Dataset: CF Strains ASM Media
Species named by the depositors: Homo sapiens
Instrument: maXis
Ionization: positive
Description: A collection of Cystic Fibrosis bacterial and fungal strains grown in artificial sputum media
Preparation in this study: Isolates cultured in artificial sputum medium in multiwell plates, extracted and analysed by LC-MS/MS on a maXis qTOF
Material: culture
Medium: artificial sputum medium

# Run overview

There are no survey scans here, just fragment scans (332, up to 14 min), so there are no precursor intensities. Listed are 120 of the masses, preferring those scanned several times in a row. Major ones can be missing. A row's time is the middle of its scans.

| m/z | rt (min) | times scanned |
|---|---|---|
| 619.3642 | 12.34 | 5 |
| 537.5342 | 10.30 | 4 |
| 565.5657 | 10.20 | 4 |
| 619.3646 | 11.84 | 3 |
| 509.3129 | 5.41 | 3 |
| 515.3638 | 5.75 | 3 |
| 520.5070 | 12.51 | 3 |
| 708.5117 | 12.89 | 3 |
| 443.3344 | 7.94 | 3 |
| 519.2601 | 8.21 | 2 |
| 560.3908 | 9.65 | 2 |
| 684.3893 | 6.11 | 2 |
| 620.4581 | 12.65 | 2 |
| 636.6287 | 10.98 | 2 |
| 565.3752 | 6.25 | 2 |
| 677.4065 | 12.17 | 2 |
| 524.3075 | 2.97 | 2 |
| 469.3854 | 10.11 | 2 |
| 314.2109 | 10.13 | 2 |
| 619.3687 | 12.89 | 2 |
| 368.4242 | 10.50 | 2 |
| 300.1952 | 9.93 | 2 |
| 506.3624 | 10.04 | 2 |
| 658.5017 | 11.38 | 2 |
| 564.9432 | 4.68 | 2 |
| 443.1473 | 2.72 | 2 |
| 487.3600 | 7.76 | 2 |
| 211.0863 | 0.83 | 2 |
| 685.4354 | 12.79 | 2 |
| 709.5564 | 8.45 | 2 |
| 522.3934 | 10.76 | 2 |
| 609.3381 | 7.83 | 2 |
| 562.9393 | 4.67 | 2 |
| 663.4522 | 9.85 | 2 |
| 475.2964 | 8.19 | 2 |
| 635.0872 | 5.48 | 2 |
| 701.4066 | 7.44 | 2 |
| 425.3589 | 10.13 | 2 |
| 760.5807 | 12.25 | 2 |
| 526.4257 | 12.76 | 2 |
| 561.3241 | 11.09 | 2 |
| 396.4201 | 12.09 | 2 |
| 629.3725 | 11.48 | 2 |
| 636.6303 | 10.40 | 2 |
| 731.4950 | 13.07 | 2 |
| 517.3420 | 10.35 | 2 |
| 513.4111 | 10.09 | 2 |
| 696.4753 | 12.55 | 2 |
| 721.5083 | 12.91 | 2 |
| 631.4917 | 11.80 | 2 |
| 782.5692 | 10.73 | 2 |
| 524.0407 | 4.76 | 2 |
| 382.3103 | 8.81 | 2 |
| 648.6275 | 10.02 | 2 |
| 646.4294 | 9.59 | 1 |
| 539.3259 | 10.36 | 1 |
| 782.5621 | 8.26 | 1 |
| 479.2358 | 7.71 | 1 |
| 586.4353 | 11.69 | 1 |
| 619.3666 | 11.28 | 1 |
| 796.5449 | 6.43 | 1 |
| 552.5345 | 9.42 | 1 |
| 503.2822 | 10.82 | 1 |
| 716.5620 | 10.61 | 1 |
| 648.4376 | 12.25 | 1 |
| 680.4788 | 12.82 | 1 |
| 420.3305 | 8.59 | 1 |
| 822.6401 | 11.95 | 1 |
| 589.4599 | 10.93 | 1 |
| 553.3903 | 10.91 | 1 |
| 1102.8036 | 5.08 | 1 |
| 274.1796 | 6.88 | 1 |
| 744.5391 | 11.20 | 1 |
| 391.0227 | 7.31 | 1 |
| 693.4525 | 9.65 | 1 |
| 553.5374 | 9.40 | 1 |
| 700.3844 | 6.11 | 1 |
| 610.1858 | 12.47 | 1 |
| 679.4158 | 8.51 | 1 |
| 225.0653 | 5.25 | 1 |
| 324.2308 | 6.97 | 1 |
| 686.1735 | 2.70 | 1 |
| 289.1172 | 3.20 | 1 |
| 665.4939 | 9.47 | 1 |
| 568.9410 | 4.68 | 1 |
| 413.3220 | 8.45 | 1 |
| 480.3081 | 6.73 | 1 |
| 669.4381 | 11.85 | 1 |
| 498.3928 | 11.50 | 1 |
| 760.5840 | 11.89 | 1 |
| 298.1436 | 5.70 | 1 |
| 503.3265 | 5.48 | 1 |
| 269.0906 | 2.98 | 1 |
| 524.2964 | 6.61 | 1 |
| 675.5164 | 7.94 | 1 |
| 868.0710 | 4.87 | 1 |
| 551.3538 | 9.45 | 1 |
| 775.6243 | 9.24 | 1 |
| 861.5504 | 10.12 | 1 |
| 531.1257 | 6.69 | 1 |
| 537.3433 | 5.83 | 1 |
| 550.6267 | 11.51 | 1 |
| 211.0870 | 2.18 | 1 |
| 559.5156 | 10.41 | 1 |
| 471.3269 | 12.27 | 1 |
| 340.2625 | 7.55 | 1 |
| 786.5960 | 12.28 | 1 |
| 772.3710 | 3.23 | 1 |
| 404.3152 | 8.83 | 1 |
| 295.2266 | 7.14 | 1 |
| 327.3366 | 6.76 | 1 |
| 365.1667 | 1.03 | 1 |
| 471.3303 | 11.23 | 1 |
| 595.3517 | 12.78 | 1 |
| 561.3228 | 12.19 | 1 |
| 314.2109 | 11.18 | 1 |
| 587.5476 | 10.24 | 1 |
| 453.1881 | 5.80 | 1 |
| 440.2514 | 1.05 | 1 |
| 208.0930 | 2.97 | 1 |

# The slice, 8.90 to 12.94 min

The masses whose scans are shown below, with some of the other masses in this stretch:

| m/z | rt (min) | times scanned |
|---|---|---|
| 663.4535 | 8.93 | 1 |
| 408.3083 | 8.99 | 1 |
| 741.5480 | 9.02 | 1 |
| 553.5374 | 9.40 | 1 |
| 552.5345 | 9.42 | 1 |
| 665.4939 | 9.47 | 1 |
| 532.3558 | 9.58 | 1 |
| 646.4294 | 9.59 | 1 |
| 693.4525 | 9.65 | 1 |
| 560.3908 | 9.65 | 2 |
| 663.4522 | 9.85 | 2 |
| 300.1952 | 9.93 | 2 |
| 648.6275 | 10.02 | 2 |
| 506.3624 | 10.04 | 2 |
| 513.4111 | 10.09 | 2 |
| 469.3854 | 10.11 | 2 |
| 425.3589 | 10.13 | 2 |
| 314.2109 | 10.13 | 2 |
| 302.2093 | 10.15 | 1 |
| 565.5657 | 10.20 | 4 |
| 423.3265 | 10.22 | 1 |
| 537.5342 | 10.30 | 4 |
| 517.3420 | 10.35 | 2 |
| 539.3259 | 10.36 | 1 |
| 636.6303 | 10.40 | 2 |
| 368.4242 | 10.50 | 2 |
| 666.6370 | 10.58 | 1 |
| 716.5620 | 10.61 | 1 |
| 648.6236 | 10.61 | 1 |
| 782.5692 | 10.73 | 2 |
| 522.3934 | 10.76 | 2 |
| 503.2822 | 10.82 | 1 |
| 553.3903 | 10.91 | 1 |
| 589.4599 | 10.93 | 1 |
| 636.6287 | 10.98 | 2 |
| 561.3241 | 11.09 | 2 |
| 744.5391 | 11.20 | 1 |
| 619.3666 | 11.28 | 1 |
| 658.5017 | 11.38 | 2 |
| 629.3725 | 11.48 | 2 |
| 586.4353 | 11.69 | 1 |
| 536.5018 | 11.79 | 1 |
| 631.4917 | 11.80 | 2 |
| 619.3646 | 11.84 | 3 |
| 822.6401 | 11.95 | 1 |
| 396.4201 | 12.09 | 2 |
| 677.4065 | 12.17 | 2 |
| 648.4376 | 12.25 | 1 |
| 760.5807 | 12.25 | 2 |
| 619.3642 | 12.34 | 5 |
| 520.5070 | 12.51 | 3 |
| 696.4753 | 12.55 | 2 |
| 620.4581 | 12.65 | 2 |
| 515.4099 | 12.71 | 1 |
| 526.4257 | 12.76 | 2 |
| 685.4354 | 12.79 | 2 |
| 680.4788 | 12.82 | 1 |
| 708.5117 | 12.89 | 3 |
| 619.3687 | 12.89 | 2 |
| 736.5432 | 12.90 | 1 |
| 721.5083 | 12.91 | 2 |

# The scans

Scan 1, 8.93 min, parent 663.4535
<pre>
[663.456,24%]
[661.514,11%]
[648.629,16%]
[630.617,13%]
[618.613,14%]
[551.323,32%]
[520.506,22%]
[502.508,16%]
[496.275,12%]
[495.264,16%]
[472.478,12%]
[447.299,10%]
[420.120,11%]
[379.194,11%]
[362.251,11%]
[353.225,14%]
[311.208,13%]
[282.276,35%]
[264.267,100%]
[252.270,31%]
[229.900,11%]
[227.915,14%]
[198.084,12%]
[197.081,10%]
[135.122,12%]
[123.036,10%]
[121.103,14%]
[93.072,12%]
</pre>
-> Composition C42H64O4P+; not identified further. A better scan would help confirm this. Much of the strong signal is not assigned to this ion.

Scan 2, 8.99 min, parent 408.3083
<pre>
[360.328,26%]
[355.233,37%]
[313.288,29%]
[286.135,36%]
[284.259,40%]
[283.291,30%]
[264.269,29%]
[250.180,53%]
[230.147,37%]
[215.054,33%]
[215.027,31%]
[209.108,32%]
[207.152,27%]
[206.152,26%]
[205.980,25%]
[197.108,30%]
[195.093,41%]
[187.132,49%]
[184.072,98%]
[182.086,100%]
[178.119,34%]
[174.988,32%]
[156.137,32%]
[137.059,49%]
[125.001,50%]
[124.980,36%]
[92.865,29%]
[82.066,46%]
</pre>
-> Fragments with one fitting formula: 82.066 C5H8N+.

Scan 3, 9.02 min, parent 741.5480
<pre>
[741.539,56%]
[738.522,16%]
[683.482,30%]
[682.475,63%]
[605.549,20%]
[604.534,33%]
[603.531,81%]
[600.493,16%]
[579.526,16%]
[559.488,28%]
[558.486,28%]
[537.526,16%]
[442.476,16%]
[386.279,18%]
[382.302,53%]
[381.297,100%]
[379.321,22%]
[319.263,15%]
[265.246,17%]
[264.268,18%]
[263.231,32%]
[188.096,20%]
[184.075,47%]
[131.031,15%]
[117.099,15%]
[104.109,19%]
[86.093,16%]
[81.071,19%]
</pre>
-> Losses from the precursor: C3H9N to 682.475. Fragments with one fitting formula: 81.071 C6H9+.

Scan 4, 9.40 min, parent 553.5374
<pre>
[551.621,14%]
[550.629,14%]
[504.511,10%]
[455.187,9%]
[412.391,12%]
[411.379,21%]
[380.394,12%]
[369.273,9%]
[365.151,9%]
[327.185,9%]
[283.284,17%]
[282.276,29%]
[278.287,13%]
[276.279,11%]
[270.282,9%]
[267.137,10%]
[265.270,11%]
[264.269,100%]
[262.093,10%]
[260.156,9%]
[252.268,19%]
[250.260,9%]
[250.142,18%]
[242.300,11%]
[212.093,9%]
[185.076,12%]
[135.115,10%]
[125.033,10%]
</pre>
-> Best ion formula, uncertain: C35H70NO3+. The selected precursor is its M+1 isotope peak.

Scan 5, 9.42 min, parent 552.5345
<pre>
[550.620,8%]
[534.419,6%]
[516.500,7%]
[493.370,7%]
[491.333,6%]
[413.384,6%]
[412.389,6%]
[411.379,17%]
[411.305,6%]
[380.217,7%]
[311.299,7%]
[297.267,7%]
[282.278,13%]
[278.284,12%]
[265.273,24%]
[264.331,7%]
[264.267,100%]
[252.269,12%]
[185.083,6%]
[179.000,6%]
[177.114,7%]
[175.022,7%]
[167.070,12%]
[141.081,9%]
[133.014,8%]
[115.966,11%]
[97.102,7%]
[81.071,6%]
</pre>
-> [M+H]+ of Cer 18:1;O2/17:0, C35H69NO3 (rule-based lipid annotation).
Peak assignments: m/z 81.071 C6H9+ | m/z 97.102 C7H13+ | m/z 252.269 C17H34N+ | m/z 264.267 C18H34N+ | m/z 278.284 C19H36N+ | m/z 282.278 C18H36NO+

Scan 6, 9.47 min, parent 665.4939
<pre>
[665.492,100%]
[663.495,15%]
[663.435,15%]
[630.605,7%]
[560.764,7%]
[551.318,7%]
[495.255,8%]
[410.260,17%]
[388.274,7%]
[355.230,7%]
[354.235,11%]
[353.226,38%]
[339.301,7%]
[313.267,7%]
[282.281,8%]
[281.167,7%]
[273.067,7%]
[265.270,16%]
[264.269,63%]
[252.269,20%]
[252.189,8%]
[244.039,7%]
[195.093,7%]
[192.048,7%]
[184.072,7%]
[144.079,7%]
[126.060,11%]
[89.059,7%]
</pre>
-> Tentatively the lipid PE 30:0 (C35H70NO8P, [M+H]+). The selected precursor is its M+1 isotope peak.

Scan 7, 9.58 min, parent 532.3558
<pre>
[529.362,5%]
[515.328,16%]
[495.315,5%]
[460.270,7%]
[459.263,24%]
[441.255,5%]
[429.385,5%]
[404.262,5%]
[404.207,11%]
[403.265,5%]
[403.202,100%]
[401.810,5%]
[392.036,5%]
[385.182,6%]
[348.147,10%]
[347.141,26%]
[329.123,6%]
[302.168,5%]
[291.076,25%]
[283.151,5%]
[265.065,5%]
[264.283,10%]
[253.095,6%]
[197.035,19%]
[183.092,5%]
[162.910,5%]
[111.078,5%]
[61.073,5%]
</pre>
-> Best ion formula, uncertain: C33H46N3O3+.
Peak assignments: m/z 183.092 C12H11N2+ | m/z 253.095 C15H13N2O2+ | m/z 283.151 C22H19+ | m/z 291.076 C17H11N2O3+ | m/z 347.141 C21H19N2O3+ | m/z 403.202 C25H27N2O3+ | m/z 403.265 C28H35O2+ | m/z 404.262 C27H34NO2+ | m/z 459.263 C29H35N2O3+ (loss of C4H11N) | m/z 515.328 C33H43N2O3+ (loss of NH3)

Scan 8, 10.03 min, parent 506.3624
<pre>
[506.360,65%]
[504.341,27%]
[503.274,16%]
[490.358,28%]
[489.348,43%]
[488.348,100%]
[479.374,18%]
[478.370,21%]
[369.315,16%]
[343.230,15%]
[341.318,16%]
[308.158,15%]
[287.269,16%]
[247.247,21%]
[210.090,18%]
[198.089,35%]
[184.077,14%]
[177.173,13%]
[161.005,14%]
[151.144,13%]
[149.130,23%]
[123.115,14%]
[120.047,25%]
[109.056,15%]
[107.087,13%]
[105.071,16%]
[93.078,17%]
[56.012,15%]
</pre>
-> Best ion formula, uncertain: C26H53NO6P+. A better scan would help confirm this.

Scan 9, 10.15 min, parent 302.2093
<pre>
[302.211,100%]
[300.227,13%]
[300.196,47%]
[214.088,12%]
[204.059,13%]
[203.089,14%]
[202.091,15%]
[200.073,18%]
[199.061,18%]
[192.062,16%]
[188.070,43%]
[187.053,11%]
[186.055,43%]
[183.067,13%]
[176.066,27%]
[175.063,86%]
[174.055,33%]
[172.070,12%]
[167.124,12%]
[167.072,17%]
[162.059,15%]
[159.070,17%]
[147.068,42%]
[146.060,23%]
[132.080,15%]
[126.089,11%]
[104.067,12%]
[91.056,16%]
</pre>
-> Formula candidates: C19H28NO2+ 0.09.

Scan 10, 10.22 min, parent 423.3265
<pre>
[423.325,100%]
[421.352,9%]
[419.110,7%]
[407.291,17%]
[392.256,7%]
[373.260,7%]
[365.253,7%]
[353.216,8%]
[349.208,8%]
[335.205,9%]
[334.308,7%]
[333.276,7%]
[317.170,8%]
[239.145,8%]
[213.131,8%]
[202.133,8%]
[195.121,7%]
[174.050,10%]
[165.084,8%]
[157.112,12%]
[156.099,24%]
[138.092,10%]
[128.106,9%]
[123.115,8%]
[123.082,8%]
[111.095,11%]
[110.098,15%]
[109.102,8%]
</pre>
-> Fragments with one fitting formula: 138.092 C8H12NO+, 109.102 C8H13+.

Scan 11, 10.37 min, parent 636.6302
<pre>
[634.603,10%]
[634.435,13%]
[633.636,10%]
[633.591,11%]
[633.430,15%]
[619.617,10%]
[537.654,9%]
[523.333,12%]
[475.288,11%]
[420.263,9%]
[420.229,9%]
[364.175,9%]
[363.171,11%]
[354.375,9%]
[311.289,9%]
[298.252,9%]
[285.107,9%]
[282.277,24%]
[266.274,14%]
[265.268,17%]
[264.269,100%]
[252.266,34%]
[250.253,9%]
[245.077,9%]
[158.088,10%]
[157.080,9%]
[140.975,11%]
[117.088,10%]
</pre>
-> [M+H]+ of Cer 18:1;O2/23:0, C41H81NO3 (rule-based lipid annotation).
Peak assignments: m/z 250.253 C17H32N+ | m/z 264.269 C18H34N+ | m/z 354.375 C23H48NO+

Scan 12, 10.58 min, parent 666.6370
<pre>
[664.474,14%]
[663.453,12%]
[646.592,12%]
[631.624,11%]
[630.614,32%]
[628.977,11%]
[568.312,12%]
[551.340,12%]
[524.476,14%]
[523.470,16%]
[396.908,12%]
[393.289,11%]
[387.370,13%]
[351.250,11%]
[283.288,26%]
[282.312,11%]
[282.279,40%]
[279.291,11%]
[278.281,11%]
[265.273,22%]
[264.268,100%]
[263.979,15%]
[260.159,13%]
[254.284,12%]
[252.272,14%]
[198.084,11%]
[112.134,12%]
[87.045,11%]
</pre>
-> Likely the lipid Cer 42:1;O3 (C42H83NO4, [M+H]+).
Peak assignments: m/z 87.045 C4H7O2+ | m/z 254.284 C17H36N+ | m/z 264.268 C18H34N+ | m/z 282.279 C18H36NO+ | m/z 523.470 C33H63O4+ | m/z 630.614 C42H80NO2+ (loss of 2 H2O)

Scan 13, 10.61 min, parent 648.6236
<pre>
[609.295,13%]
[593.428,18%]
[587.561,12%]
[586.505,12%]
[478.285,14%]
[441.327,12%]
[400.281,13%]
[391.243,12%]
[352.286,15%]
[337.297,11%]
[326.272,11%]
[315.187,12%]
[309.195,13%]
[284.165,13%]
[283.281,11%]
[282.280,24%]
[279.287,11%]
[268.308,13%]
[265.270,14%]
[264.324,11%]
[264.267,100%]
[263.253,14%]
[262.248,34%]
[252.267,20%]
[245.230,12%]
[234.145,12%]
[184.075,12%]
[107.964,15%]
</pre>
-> Elutes with scan 12, and together they fit one molecule, C42H83NO4, as [M+H]+ there and [M+H-H2O]+ here. The ion is then C42H82NO3+.

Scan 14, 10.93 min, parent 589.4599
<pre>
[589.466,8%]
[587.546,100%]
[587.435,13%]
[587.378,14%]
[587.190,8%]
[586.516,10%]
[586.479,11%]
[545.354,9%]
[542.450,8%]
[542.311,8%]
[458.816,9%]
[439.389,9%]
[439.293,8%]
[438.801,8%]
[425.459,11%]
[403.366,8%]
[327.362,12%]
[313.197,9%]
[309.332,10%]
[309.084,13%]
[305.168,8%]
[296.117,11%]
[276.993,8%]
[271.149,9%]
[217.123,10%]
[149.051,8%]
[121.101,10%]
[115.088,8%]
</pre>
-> Fragments with one fitting formula: 121.101 C9H13+, 115.088 C5H11N2O+.

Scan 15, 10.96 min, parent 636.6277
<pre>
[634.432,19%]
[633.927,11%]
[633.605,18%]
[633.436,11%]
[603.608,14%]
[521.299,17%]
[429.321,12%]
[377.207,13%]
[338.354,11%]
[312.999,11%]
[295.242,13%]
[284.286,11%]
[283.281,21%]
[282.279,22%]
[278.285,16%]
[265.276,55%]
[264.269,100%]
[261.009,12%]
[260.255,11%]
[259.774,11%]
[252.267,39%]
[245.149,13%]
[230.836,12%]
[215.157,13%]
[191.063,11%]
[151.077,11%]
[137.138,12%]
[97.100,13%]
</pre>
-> Level 3: Cer 18:1;O2/23:0 | C41H81NO3 | [M+H]+.
Peak assignments: m/z 97.100 C7H13+ | m/z 151.077 C9H11O2+ | m/z 252.267 C17H34N+ | m/z 264.269 C18H34N+ | m/z 278.285 C19H36N+ | m/z 282.279 C18H36NO+

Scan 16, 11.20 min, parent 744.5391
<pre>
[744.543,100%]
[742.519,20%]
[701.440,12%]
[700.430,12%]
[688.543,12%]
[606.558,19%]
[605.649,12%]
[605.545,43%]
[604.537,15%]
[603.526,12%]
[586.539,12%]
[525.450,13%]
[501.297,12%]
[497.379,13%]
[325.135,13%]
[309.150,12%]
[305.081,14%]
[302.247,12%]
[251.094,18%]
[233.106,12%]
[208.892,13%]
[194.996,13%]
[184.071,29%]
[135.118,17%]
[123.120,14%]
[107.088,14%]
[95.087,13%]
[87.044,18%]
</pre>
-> Fragments with one fitting formula: 135.118 C10H15+, 87.044 C4H7O2+.

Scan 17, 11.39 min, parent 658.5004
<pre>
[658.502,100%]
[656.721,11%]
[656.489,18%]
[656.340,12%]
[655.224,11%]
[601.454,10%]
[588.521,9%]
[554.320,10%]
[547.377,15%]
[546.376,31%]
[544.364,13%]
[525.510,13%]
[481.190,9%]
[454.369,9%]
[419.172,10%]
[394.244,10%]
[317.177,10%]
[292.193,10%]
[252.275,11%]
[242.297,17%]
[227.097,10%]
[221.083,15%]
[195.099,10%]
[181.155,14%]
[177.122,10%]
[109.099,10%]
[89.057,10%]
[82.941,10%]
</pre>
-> Best ion formula, uncertain: C38H69NNaO6+. This ion alone may not settle the call.

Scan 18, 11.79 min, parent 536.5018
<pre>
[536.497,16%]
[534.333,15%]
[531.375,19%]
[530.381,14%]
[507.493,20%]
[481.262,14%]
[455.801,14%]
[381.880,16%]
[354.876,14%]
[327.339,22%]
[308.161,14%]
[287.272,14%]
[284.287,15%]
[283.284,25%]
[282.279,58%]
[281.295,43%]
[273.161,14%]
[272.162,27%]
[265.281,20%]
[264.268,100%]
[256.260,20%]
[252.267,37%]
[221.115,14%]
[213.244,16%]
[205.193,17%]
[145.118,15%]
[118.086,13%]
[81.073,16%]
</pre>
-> Lipid: Cer 18:1;O2/16:1 (C34H65NO3, [M+H]+). Double-bond positions are not determined.
Peak assignments: m/z 118.086 C5H12NO2+ | m/z 252.267 C17H34N+ | m/z 264.268 C18H34N+ | m/z 282.279 C18H36NO+ | m/z 287.272 C21H35+

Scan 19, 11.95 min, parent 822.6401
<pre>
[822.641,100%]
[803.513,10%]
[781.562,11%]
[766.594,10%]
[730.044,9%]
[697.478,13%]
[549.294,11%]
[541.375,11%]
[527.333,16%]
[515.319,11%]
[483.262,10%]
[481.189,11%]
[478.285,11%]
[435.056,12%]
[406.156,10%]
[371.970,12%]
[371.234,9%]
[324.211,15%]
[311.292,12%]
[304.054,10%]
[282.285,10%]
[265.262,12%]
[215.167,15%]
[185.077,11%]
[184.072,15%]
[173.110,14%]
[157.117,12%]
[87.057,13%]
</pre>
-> [M+H]+ of PC O-40:5, C48H88NO7P (rule-based lipid annotation).
Peak assignments: m/z 184.072 C5H15NO4P+ | m/z 311.292 C20H39O2+ | m/z 822.641 C48H89NO7P+ precursor

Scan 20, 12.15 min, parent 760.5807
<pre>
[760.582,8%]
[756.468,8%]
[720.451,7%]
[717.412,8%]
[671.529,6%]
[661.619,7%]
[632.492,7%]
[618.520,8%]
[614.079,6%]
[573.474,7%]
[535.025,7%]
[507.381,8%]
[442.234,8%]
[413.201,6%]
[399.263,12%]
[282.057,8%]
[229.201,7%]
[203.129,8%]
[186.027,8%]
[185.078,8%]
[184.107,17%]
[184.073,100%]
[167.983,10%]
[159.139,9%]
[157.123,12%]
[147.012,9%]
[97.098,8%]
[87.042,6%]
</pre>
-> Likely the lipid PC 34:1 (C42H82NO8P, [M+H]+).
Peak assignments: m/z 157.123 C9H17O2+ | m/z 159.139 C9H19O2+ | m/z 184.073 C5H15NO4P+ | m/z 203.129 C10H19O4+ | m/z 399.263 C22H40O4P+ | m/z 507.381 C27H56O6P+ | m/z 618.520 C35H73NO5P+ | m/z 760.582 C42H83NO8P+ precursor

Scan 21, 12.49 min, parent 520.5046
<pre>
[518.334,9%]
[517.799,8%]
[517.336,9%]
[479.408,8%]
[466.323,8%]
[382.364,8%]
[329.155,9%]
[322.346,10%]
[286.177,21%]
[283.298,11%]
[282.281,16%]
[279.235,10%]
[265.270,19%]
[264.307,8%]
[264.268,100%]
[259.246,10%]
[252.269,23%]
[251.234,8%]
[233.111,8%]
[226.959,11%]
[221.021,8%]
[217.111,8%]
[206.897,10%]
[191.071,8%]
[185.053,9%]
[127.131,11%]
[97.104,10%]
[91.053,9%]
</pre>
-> Likely the lipid Cer 34:1;O2 (C34H67NO3, [M+H-H2O]+). A better scan would help confirm this.
Peak assignments: m/z 252.269 C17H34N+ | m/z 264.268 C18H34N+ | m/z 282.281 C18H36NO+ | m/z 283.298 C19H39O+ | m/z 322.346 C22H44N+

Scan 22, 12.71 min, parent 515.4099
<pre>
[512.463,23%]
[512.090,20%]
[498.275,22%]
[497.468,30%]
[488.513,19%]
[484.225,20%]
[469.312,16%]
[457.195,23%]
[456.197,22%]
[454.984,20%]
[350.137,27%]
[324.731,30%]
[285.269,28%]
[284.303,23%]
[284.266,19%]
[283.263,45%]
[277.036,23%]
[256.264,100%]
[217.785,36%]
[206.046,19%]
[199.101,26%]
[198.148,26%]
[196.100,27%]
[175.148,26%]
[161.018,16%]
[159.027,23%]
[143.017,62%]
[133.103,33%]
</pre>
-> Best ion formula, uncertain: C30H59O4S+. A better scan would help confirm this.

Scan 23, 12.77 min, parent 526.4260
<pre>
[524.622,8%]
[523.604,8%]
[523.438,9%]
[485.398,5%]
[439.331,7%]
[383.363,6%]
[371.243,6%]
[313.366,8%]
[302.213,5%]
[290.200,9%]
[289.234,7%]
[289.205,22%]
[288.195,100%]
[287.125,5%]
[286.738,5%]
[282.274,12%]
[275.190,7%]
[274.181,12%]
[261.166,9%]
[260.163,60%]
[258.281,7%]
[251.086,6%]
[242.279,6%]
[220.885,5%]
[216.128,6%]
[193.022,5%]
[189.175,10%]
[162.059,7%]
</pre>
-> Best ion formula, uncertain: C34H56NO3+.
Peak assignments: m/z 258.281 C16H36NO+ | m/z 260.163 C16H22NO2+ | m/z 274.181 C17H24NO2+ | m/z 288.195 C18H26NO2+ | m/z 302.213 C19H28NO2+ | m/z 485.398 C32H53O3+ (loss of C2H3N)

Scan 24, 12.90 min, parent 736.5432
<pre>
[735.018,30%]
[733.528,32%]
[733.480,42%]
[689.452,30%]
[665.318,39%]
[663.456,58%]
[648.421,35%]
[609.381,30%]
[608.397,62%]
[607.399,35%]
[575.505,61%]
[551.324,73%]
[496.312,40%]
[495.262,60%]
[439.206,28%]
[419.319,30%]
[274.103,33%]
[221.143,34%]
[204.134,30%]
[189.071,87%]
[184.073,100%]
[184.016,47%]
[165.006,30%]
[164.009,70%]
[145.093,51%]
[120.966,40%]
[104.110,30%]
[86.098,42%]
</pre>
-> Fragments with one fitting formula: 86.098 C5H12N+. Formula candidates: C39H79NO9P+ 0.11.

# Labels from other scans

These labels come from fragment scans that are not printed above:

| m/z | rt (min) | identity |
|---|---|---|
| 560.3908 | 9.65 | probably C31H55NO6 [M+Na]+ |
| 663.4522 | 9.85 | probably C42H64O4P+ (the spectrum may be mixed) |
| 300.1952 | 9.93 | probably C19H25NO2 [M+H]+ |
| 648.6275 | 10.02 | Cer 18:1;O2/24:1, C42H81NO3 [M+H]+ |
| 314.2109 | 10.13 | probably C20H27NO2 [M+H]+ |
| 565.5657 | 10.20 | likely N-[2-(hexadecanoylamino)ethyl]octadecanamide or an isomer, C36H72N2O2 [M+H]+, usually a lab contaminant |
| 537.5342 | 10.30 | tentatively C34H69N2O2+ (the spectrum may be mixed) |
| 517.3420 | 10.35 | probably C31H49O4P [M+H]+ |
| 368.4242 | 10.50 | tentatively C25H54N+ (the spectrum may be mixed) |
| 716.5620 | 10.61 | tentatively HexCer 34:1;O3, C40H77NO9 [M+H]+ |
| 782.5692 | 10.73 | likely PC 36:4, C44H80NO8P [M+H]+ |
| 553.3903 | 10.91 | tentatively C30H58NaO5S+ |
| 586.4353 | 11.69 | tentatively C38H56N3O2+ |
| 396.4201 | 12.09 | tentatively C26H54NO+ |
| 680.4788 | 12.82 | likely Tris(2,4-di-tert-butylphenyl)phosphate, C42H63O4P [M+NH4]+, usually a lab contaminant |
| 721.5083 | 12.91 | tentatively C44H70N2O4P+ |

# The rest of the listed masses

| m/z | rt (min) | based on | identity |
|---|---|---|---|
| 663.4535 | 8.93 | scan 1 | probably C42H64O4P+ (the spectrum may be mixed) |
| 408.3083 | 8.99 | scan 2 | unknown |
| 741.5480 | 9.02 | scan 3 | unknown |
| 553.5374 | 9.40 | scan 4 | perhaps an isotope peak of C35H70NO3+ |
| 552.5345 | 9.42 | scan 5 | Cer 18:1;O2/17:0, C35H69NO3 [M+H]+ |
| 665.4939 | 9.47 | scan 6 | perhaps an isotope peak of C35H71NO8P+ |
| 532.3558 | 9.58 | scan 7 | tentatively C33H46N3O3+ |
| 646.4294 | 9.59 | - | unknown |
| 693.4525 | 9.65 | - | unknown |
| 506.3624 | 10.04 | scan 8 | tentatively C26H53NO6P+ |
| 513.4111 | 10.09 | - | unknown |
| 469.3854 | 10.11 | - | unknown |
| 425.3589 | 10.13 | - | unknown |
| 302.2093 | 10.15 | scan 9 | unknown |
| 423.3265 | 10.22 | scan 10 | unknown |
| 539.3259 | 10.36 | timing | probably [M+Na]+ of the molecule that gives 517.3420 (C31H49O4P) |
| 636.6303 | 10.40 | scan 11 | Cer 18:1;O2/23:0, C41H81NO3 [M+H]+ |
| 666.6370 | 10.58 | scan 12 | likely Cer 42:1;O3, C42H83NO4 [M+H]+ |
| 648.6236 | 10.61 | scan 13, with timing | probably [M+H-H2O]+ of the molecule that gives 666.6370 (likely Cer 42:1;O3) |
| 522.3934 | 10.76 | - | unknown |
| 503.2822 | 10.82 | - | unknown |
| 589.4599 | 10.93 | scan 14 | unknown |
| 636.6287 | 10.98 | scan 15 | Cer 18:1;O2/23:0, C41H81NO3 [M+H]+ |
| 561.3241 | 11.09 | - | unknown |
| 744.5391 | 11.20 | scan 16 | unknown |
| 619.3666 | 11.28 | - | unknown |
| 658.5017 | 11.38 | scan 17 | tentatively C38H69NNaO6+ |
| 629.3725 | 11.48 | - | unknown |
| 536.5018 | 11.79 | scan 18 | Cer 18:1;O2/16:1, C34H65NO3 [M+H]+ |
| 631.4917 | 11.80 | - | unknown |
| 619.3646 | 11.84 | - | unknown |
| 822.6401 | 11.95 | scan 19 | PC O-40:5, C48H88NO7P [M+H]+ |
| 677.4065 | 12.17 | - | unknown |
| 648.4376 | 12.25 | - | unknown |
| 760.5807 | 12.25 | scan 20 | likely PC 34:1, C42H82NO8P [M+H]+ |
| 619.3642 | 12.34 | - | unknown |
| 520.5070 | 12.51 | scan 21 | likely Cer 34:1;O2, C34H67NO3 [M+H-H2O]+ |
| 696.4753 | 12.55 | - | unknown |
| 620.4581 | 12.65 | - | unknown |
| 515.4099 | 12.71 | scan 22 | tentatively C30H59O4S+ |
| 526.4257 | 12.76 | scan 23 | tentatively C34H56NO3+ |
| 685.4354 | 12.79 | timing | probably [M+Na]+ of the molecule that gives 680.4788 (likely Tris(2,4-di-tert-butylphenyl)phosphate), usually a lab contaminant |
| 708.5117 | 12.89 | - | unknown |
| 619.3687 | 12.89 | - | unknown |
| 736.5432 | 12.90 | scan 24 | unknown |

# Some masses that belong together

- At 10.35 min, 2 masses probably come from one molecule, C31H49O4P: 517.3420 [M+H]+ and 539.3259 [M+Na]+.
- At 10.58 min, 2 masses probably come from one molecule, likely Cer 42:1;O3 (C42H83NO4): 666.6370 [M+H]+ and 648.6236 [M+H-H2O]+.
- At 12.82 min, 2 masses probably come from one molecule, likely Tris(2,4-di-tert-butylphenyl)phosphate (C42H63O4P), usually a lab contaminant: 680.4788 [M+NH4]+ and 685.4354 [M+Na]+.